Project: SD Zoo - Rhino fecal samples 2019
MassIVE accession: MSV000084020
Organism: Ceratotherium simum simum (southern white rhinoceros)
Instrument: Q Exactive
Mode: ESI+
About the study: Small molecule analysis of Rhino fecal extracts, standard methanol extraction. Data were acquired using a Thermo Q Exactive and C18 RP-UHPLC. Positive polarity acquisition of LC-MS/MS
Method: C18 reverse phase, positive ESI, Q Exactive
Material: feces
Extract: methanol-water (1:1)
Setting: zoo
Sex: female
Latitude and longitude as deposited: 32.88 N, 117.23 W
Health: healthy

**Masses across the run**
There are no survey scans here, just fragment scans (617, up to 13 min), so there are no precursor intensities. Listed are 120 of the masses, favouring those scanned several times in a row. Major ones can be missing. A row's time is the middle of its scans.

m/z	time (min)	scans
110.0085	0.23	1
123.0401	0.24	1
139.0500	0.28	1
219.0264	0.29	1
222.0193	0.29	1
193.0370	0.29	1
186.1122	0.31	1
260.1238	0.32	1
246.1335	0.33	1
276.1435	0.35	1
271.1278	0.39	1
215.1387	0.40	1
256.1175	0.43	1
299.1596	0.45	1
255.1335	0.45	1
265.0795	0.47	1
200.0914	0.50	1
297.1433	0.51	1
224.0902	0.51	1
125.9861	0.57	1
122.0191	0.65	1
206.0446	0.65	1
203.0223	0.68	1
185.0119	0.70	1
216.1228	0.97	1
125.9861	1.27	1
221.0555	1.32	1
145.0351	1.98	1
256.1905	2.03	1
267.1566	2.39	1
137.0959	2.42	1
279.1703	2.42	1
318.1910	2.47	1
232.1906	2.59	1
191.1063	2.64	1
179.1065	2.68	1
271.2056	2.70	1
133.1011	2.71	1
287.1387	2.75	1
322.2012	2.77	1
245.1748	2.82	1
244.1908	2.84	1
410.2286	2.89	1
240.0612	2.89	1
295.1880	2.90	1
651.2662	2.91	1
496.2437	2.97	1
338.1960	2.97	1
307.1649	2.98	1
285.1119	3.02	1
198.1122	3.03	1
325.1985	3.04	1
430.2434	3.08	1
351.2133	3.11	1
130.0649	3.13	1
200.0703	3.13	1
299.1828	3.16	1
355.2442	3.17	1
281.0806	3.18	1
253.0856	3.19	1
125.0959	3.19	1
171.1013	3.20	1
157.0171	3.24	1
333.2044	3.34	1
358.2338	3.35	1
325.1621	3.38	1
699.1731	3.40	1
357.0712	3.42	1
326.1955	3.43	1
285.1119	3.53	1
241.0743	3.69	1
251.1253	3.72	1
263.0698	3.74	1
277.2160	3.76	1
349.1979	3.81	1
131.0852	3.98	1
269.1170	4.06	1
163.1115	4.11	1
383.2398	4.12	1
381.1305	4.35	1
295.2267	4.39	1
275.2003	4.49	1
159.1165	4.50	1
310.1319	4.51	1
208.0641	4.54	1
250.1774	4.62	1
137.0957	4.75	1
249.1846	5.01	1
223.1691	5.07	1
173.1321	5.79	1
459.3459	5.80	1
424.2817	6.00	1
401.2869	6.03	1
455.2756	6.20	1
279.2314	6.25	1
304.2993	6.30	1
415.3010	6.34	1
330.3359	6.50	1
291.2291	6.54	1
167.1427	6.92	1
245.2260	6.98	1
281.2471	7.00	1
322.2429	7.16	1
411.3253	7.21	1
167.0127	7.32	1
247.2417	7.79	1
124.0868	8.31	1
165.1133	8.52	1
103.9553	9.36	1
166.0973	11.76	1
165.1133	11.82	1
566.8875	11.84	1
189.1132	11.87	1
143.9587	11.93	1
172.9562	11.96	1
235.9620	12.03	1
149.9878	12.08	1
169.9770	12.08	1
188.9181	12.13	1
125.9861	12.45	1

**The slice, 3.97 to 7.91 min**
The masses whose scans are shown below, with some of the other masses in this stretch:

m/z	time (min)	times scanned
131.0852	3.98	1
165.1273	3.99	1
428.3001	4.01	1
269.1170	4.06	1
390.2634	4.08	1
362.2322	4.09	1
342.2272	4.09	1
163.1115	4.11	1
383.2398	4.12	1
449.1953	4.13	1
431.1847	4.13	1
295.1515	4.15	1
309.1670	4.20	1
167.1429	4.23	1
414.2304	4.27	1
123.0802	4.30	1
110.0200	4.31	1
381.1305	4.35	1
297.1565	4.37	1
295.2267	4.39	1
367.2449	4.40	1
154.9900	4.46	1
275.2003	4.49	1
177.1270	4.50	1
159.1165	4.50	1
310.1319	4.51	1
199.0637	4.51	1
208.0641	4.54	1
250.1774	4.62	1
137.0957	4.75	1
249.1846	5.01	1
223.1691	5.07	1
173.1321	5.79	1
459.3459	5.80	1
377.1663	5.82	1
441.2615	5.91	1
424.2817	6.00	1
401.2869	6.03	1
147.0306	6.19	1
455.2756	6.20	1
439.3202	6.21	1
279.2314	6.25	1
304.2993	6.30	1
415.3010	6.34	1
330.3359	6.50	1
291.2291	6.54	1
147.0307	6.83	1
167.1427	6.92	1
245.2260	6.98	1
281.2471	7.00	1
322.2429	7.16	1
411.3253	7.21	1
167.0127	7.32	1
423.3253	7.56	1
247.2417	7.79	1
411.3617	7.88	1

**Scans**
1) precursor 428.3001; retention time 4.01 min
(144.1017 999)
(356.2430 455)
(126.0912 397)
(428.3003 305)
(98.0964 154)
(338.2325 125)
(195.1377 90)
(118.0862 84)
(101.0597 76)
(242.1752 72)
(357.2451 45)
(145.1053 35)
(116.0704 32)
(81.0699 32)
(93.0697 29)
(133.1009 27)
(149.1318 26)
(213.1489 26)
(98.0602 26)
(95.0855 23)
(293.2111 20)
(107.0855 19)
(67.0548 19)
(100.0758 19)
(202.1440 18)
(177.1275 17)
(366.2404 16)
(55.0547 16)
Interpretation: Tentative composition C23H42NO6+. Confidence 0.70.
Annotated peaks: 98.0964 = C6H12N+; 101.0597 = C5H9O2+; 118.0862 = C5H12NO2+; 126.0912 = C7H12NO+; 144.1017 = C7H14NO2+; 195.1377 = C12H19O2+; 242.1752 = C13H24NO3+; 338.2325 = C19H32NO4+ (C4H10O2 lost); 356.2430 = C19H34NO5+ (C4H8O lost); 428.3003 = C23H42NO6+ (precursor)

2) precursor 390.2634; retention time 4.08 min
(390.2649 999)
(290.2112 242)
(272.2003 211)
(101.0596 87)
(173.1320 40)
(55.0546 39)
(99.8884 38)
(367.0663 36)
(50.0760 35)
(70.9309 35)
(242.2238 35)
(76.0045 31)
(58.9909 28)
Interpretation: Ion formula C23H36NO4+; adduct and structure open. A better scan would help confirm this. Confidence 0.95.
Annotated peaks: 55.0546 = C4H7+; 101.0596 = C5H9O2+; 173.1320 = C13H17+; 272.2003 = C18H26NO+; 290.2112 = C18H28NO2+; 390.2649 = C23H36NO4+ (precursor)

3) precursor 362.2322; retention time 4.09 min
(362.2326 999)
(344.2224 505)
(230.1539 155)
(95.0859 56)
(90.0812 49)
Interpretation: Tentative composition C21H32NO4+. Confidence 0.78.
Annotated peaks: 95.0859 = C7H11+; 230.1539 = C15H20NO+; 344.2224 = C21H30NO3+ (H2O lost); 362.2326 = C21H32NO4+ (precursor)

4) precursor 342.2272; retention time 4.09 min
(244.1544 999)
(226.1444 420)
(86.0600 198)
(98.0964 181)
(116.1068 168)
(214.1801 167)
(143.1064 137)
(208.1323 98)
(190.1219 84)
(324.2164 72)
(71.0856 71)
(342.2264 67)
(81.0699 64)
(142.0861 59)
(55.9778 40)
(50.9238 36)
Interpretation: Tentative composition C18H32NO5+. Confidence 0.82.
Annotated peaks: 71.0856 = C5H11+; 81.0699 = C6H9+; 86.0600 = C4H8NO+; 98.0964 = C6H12N+; 116.1068 = C6H14NO+; 142.0861 = C7H12NO2+; 143.1064 = C8H15O2+; 208.1323 = C12H18NO2+; 214.1801 = C12H24NO2+; 226.1444 = C12H20NO3+; 244.1544 = C12H22NO4+ (C6H10O lost); 324.2164 = C18H30NO4+ (H2O lost); 342.2264 = C18H32NO5+ (precursor)

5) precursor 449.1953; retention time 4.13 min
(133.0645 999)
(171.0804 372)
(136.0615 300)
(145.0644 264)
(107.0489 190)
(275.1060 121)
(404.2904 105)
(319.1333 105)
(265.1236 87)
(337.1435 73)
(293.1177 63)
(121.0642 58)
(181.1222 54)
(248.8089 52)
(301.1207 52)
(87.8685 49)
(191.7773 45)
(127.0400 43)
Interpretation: Likely formula C27H28O6 ([M+H]+, ion C27H29O6+). Confidence 0.87.
Annotated peaks: 107.0489 = C7H7O+; 121.0642 = C8H9O+; 133.0645 = C9H9O+; 145.0644 = C10H9O+; 171.0804 = C12H11O+; 181.1222 = C11H17O2+; 275.1060 = C19H15O2+; 293.1177 = C19H17O3+; 319.1333 = C21H19O3+; 337.1435 = C21H21O4+

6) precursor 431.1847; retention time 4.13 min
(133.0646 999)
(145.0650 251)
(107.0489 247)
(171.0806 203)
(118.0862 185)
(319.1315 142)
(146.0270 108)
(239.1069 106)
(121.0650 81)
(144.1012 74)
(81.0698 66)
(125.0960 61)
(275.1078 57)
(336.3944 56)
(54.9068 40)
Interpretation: Appears at about the same time as scan 5, and the two masses fit one molecule, C27H28O6, as [M+H]+ there and [M+H-H2O]+ here. The ion is then C27H27O5+.
Annotated peaks: 81.0698 = C6H9+; 107.0489 = C7H7O+; 121.0650 = C8H9O+; 125.0960 = C8H13O+; 133.0646 = C9H9O+; 145.0650 = C10H9O+; 171.0806 = C12H11O+; 239.1069 = C16H15O2+

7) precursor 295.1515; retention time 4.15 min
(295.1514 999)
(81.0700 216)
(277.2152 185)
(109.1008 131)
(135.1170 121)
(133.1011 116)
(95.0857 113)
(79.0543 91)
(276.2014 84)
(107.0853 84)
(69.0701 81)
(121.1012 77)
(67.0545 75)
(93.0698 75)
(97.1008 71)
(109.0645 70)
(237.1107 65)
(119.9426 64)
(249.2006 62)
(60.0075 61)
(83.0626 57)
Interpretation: Likely formula C14H24O5 ([M+Na]+, ion C14H24NaO5+). A better scan would help confirm this. Confidence 0.75.
Annotated peaks: 67.0545 = C5H7+; 69.0701 = C5H9+; 79.0543 = C6H7+; 81.0700 = C6H9+; 93.0698 = C7H9+; 95.0857 = C7H11+; 97.1008 = C7H13+; 107.0853 = C8H11+; 109.0645 = C7H9O+; 109.1008 = C8H13+; 121.1012 = C9H13+; 133.1011 = C10H13+; 135.1170 = C10H15+; 295.1514 = C14H24NaO5+ (precursor)

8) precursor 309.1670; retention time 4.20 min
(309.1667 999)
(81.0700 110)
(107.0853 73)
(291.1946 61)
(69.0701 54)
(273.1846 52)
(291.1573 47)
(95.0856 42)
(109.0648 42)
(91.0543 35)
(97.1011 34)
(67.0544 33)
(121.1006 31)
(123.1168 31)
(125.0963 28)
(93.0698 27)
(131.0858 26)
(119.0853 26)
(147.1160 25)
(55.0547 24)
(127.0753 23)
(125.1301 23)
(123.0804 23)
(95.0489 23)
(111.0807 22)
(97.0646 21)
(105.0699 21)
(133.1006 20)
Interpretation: Tentative composition C15H26NaO5+. Confidence 0.53.
Annotated peaks: 55.0547 = C4H7+; 67.0544 = C5H7+; 69.0701 = C5H9+; 81.0700 = C6H9+; 91.0543 = C7H7+; 93.0698 = C7H9+; 95.0489 = C6H7O+; 95.0856 = C7H11+; 97.0646 = C6H9O+; 97.1011 = C7H13+; 105.0699 = C8H9+; 107.0853 = C8H11+; 109.0648 = C7H9O+; 111.0807 = C7H11O+; 119.0853 = C9H11+; 121.1006 = C9H13+; 123.0804 = C8H11O+; 123.1168 = C9H15+; 125.0963 = C8H13O+; 127.0753 = C7H11O2+; 131.0858 = C10H11+; 133.1006 = C10H13+; 147.1160 = C11H15+; 291.1573 = C15H24NaO4+ (H2O lost); 309.1667 = C15H26NaO5+ (precursor)

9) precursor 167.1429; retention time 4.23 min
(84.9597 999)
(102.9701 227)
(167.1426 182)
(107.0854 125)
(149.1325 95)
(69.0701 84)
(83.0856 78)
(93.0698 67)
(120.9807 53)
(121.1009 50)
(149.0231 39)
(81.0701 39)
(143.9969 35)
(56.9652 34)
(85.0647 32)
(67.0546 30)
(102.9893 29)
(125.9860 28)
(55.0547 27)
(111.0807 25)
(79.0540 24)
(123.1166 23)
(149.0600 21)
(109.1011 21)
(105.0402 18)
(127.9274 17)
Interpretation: Ion formula C11H19O+; adduct and structure open. Some main peaks are unassigned, so the spectrum may be mixed.

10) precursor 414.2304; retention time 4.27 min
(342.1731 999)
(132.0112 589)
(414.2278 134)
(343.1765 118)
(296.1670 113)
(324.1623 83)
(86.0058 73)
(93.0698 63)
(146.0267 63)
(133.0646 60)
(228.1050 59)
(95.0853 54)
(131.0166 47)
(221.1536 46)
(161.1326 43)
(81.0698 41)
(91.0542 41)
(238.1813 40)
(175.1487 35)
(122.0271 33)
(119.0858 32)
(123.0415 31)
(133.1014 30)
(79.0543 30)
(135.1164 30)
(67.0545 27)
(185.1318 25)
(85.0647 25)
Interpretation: Likely formula C21H35NO5S ([M+H]+, ion C21H36NO5S+). Confidence 0.71.
Annotated peaks: 81.0698 = C6H9+; 86.0058 = C3H4NS+; 91.0542 = C7H7+; 93.0698 = C7H9+; 95.0853 = C7H11+; 131.0166 = C5H7O2S+; 132.0112 = C4H6NO2S+; 133.0646 = C9H9O+; 146.0267 = C5H8NO2S+; 161.1326 = C12H17+; 221.1536 = C14H21O2+; 228.1050 = C11H18NO2S+; 296.1670 = C16H26NO2S+; 324.1623 = C17H26NO3S+ (C4H10O2 lost); 342.1731 = C17H28NO4S+ (C4H8O lost); 414.2278 = C21H36NO5S+ (precursor)

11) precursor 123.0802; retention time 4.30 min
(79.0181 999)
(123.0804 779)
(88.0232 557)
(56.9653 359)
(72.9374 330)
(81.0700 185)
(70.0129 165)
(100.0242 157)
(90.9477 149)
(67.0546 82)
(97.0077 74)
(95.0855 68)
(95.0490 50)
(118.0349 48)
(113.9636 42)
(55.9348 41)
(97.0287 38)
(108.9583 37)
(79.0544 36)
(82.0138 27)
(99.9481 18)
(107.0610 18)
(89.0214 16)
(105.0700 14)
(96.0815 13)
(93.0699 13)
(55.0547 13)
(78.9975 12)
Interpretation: Likely formula C8H10O ([M+H]+, ion C8H11O+).

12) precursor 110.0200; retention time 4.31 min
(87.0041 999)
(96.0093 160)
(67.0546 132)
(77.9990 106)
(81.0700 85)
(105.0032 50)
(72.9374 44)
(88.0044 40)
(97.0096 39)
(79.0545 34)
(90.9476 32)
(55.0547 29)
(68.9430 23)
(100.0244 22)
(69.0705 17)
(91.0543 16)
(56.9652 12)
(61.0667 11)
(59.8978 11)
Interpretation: Unassigned.

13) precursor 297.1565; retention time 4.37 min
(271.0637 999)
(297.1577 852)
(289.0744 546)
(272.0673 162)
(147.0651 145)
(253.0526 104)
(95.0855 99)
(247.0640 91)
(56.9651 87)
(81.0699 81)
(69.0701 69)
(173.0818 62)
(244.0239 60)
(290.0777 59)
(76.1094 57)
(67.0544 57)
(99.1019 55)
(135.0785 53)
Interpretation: Likely magnesium adduct ion: MgC9H27N3O4S+. Confidence 0.55.

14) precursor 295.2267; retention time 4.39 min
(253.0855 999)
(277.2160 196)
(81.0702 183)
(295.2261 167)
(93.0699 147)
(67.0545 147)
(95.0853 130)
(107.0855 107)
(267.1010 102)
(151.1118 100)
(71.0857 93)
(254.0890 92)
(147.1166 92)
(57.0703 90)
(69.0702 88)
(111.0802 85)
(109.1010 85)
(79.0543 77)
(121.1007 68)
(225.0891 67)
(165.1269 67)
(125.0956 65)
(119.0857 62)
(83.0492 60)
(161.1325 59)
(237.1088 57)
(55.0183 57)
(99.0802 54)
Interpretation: Ion formula C18H31O3+; adduct and structure open.

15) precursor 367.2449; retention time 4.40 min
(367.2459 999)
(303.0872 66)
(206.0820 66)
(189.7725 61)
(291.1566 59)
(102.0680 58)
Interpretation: Tentative composition C19H36NaO5+. A better scan would help confirm this.

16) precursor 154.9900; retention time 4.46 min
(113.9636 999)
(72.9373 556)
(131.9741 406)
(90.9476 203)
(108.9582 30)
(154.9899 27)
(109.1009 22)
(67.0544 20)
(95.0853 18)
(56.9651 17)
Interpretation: Reads as inorganic or metal-containing ion. Confidence 0.80.

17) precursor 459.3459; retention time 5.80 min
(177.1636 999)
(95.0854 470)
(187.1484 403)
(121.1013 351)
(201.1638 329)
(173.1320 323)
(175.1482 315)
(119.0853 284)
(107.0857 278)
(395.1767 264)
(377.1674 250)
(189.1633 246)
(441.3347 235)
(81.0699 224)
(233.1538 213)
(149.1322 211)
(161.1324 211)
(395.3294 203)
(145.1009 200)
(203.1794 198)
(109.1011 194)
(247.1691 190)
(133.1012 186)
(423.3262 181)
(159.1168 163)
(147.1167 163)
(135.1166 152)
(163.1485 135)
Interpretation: Likely formula C29H46O4 ([M+H]+, ion C29H47O4+). Confidence 0.95. Class: Prenol lipids.
Annotated peaks: 81.0699 = C6H9+; 95.0854 = C7H11+; 107.0857 = C8H11+; 109.1011 = C8H13+; 119.0853 = C9H11+; 121.1013 = C9H13+; 133.1012 = C10H13+; 135.1166 = C10H15+; 145.1009 = C11H13+; 147.1167 = C11H15+; 149.1322 = C11H17+; 159.1168 = C12H15+; 161.1324 = C12H17+; 163.1485 = C12H19+; 173.1320 = C13H17+; 175.1482 = C13H19+; 177.1636 = C13H21+; 187.1484 = C14H19+; 189.1633 = C14H21+; 201.1638 = C15H21+; 203.1794 = C15H23+; 233.1538 = C15H21O2+; 247.1691 = C16H23O2+; 395.3294 = C28H43O+ (CH2O2 + H2O lost); 423.3262 = C29H43O2+ (2 H2O lost); 441.3347 = C29H45O3+ (H2O lost)

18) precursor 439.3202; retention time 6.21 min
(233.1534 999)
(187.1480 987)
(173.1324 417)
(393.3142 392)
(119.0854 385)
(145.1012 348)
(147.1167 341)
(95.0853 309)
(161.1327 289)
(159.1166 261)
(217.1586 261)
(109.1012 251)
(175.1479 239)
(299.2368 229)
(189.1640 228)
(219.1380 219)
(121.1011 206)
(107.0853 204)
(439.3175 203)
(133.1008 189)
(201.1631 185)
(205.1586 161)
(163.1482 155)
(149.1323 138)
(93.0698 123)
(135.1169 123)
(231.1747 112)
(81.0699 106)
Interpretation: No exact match. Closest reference: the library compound, CC(=CCCC(C)C1CCC2(C)C3=CCC4C(C)(C)C(=O)CCC4(C)C3CCC12C)C(=O)O ([M+H-H2O]+ 437.3414), shifted by +1.9793 (+O -CH2). That gives C29H43O3+. The scaffold is a hypothesis.
Annotated peaks: 81.0699 = C6H9+; 93.0698 = C7H9+; 95.0853 = C7H11+; 107.0853 = C8H11+; 109.1012 = C8H13+; 119.0854 = C9H11+; 121.1011 = C9H13+; 133.1008 = C10H13+; 135.1169 = C10H15+; 145.1012 = C11H13+; 147.1167 = C11H15+; 149.1323 = C11H17+; 159.1166 = C12H15+; 161.1327 = C12H17+; 163.1482 = C12H19+; 173.1324 = C13H17+; 175.1479 = C13H19+; 187.1480 = C14H19+; 189.1640 = C14H21+; 201.1631 = C15H21+; 205.1586 = C14H21O+; 217.1586 = C15H21O+; 439.3175 = C29H43O3+ (precursor)

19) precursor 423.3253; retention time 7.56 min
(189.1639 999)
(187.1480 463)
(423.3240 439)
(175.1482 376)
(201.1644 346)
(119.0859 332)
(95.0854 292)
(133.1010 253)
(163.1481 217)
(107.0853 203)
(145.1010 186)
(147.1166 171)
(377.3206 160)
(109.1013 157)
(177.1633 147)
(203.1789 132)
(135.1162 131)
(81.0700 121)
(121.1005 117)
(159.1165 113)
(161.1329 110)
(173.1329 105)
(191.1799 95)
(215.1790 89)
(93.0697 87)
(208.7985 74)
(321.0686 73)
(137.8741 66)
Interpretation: Ion formula C29H43O2+; adduct and structure open. Confidence 1.00. Class: Prenol lipids.
Annotated peaks: 81.0700 = C6H9+; 93.0697 = C7H9+; 95.0854 = C7H11+; 107.0853 = C8H11+; 109.1013 = C8H13+; 119.0859 = C9H11+; 121.1005 = C9H13+; 133.1010 = C10H13+; 135.1162 = C10H15+; 145.1010 = C11H13+; 147.1166 = C11H15+; 159.1165 = C12H15+; 161.1329 = C12H17+; 163.1481 = C12H19+; 173.1329 = C13H17+; 175.1482 = C13H19+; 177.1633 = C13H21+; 187.1480 = C14H19+; 189.1639 = C14H21+; 191.1799 = C14H23+; 201.1644 = C15H21+; 203.1789 = C15H23+; 215.1790 = C16H23+; 377.3206 = C28H41+ (CH2O2 lost); 423.3240 = C29H43O2+ (precursor)

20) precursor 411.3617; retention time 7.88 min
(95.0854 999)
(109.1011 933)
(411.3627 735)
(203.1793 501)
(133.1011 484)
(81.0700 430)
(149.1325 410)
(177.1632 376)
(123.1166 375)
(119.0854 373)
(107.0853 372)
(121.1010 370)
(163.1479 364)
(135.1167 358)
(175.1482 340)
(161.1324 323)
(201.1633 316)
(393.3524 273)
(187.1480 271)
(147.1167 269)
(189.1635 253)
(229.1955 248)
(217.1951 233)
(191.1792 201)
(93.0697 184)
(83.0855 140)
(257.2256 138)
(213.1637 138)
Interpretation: Likely formula C29H46O ([M+H]+, ion C29H47O+). Confidence 0.80.
Possible structures for C29H46O [M+H]+ (probability): CC1(C)CCC2CCC3(C)C(=CCC4C5(C)CCC(=O)C(C)(C)C5CCC43C)C2C1, p=12%; other, p=88%
Annotated peaks: 81.0700 = C6H9+; 83.0855 = C6H11+; 93.0697 = C7H9+; 95.0854 = C7H11+; 107.0853 = C8H11+; 109.1011 = C8H13+; 119.0854 = C9H11+; 121.1010 = C9H13+; 123.1166 = C9H15+; 133.1011 = C10H13+; 135.1167 = C10H15+; 147.1167 = C11H15+; 149.1325 = C11H17+; 161.1324 = C12H17+; 163.1479 = C12H19+; 175.1482 = C13H19+; 177.1632 = C13H21+; 187.1480 = C14H19+; 189.1635 = C14H21+; 191.1792 = C14H23+; 201.1633 = C15H21+; 203.1793 = C15H23+; 213.1637 = C16H21+; 217.1951 = C16H25+; 229.1955 = C17H25+; 257.2256 = C19H29+; 393.3524 = C29H45+ (H2O lost); 411.3627 = C29H47O+ (precursor)

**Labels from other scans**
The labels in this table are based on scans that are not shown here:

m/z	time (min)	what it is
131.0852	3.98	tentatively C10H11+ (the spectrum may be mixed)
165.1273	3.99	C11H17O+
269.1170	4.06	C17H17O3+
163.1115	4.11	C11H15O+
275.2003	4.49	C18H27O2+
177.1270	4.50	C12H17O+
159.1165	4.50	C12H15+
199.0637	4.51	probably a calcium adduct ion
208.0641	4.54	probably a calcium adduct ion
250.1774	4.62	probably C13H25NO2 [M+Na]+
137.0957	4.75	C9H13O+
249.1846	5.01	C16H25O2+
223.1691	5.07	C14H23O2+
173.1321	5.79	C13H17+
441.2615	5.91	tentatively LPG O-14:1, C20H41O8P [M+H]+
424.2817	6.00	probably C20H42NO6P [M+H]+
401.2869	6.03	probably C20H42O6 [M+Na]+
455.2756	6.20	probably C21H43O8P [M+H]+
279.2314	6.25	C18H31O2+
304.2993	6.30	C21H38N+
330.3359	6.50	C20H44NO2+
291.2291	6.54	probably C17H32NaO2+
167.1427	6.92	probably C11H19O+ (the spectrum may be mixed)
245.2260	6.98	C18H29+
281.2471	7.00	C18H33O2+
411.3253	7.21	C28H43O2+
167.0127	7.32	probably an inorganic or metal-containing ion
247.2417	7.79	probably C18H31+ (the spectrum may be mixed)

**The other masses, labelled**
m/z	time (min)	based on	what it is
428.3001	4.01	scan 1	tentatively C23H42NO6+
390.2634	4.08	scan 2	probably C23H36NO4+
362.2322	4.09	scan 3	tentatively C21H32NO4+
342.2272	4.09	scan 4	tentatively C18H32NO5+
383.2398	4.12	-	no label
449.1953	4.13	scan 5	probably C27H28O6 [M+H]+
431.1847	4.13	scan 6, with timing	probably [M+H-H2O]+ of the molecule that gives 449.1953 (C27H28O6)
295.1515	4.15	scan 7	probably C14H24O5 [M+Na]+
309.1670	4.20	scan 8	tentatively C15H26NaO5+
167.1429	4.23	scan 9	probably C11H19O+ (the spectrum may be mixed)
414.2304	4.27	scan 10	probably C21H35NO5S [M+H]+
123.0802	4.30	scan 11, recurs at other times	probably C8H10O [M+H]+ (perhaps background, or a peak's tail)
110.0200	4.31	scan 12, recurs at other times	no label (perhaps background, or a peak's tail)
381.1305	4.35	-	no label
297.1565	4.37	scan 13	probably a magnesium adduct ion
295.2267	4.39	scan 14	probably C18H31O3+
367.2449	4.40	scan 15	tentatively C19H36NaO5+
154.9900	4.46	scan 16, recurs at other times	probably an inorganic or metal-containing ion (perhaps background, or a peak's tail)
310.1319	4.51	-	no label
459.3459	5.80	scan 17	probably C29H46O4 [M+H]+
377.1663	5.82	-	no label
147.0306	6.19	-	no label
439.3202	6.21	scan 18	C29H43O3+
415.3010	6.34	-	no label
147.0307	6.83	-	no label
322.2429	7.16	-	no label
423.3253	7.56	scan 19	C29H43O2+
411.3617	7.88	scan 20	probably C29H46O [M+H]+

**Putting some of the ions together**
- At 4.13 min, 2 masses probably come from one molecule, C27H28O6: 449.1953 [M+H]+ and 431.1847 [M+H-H2O]+.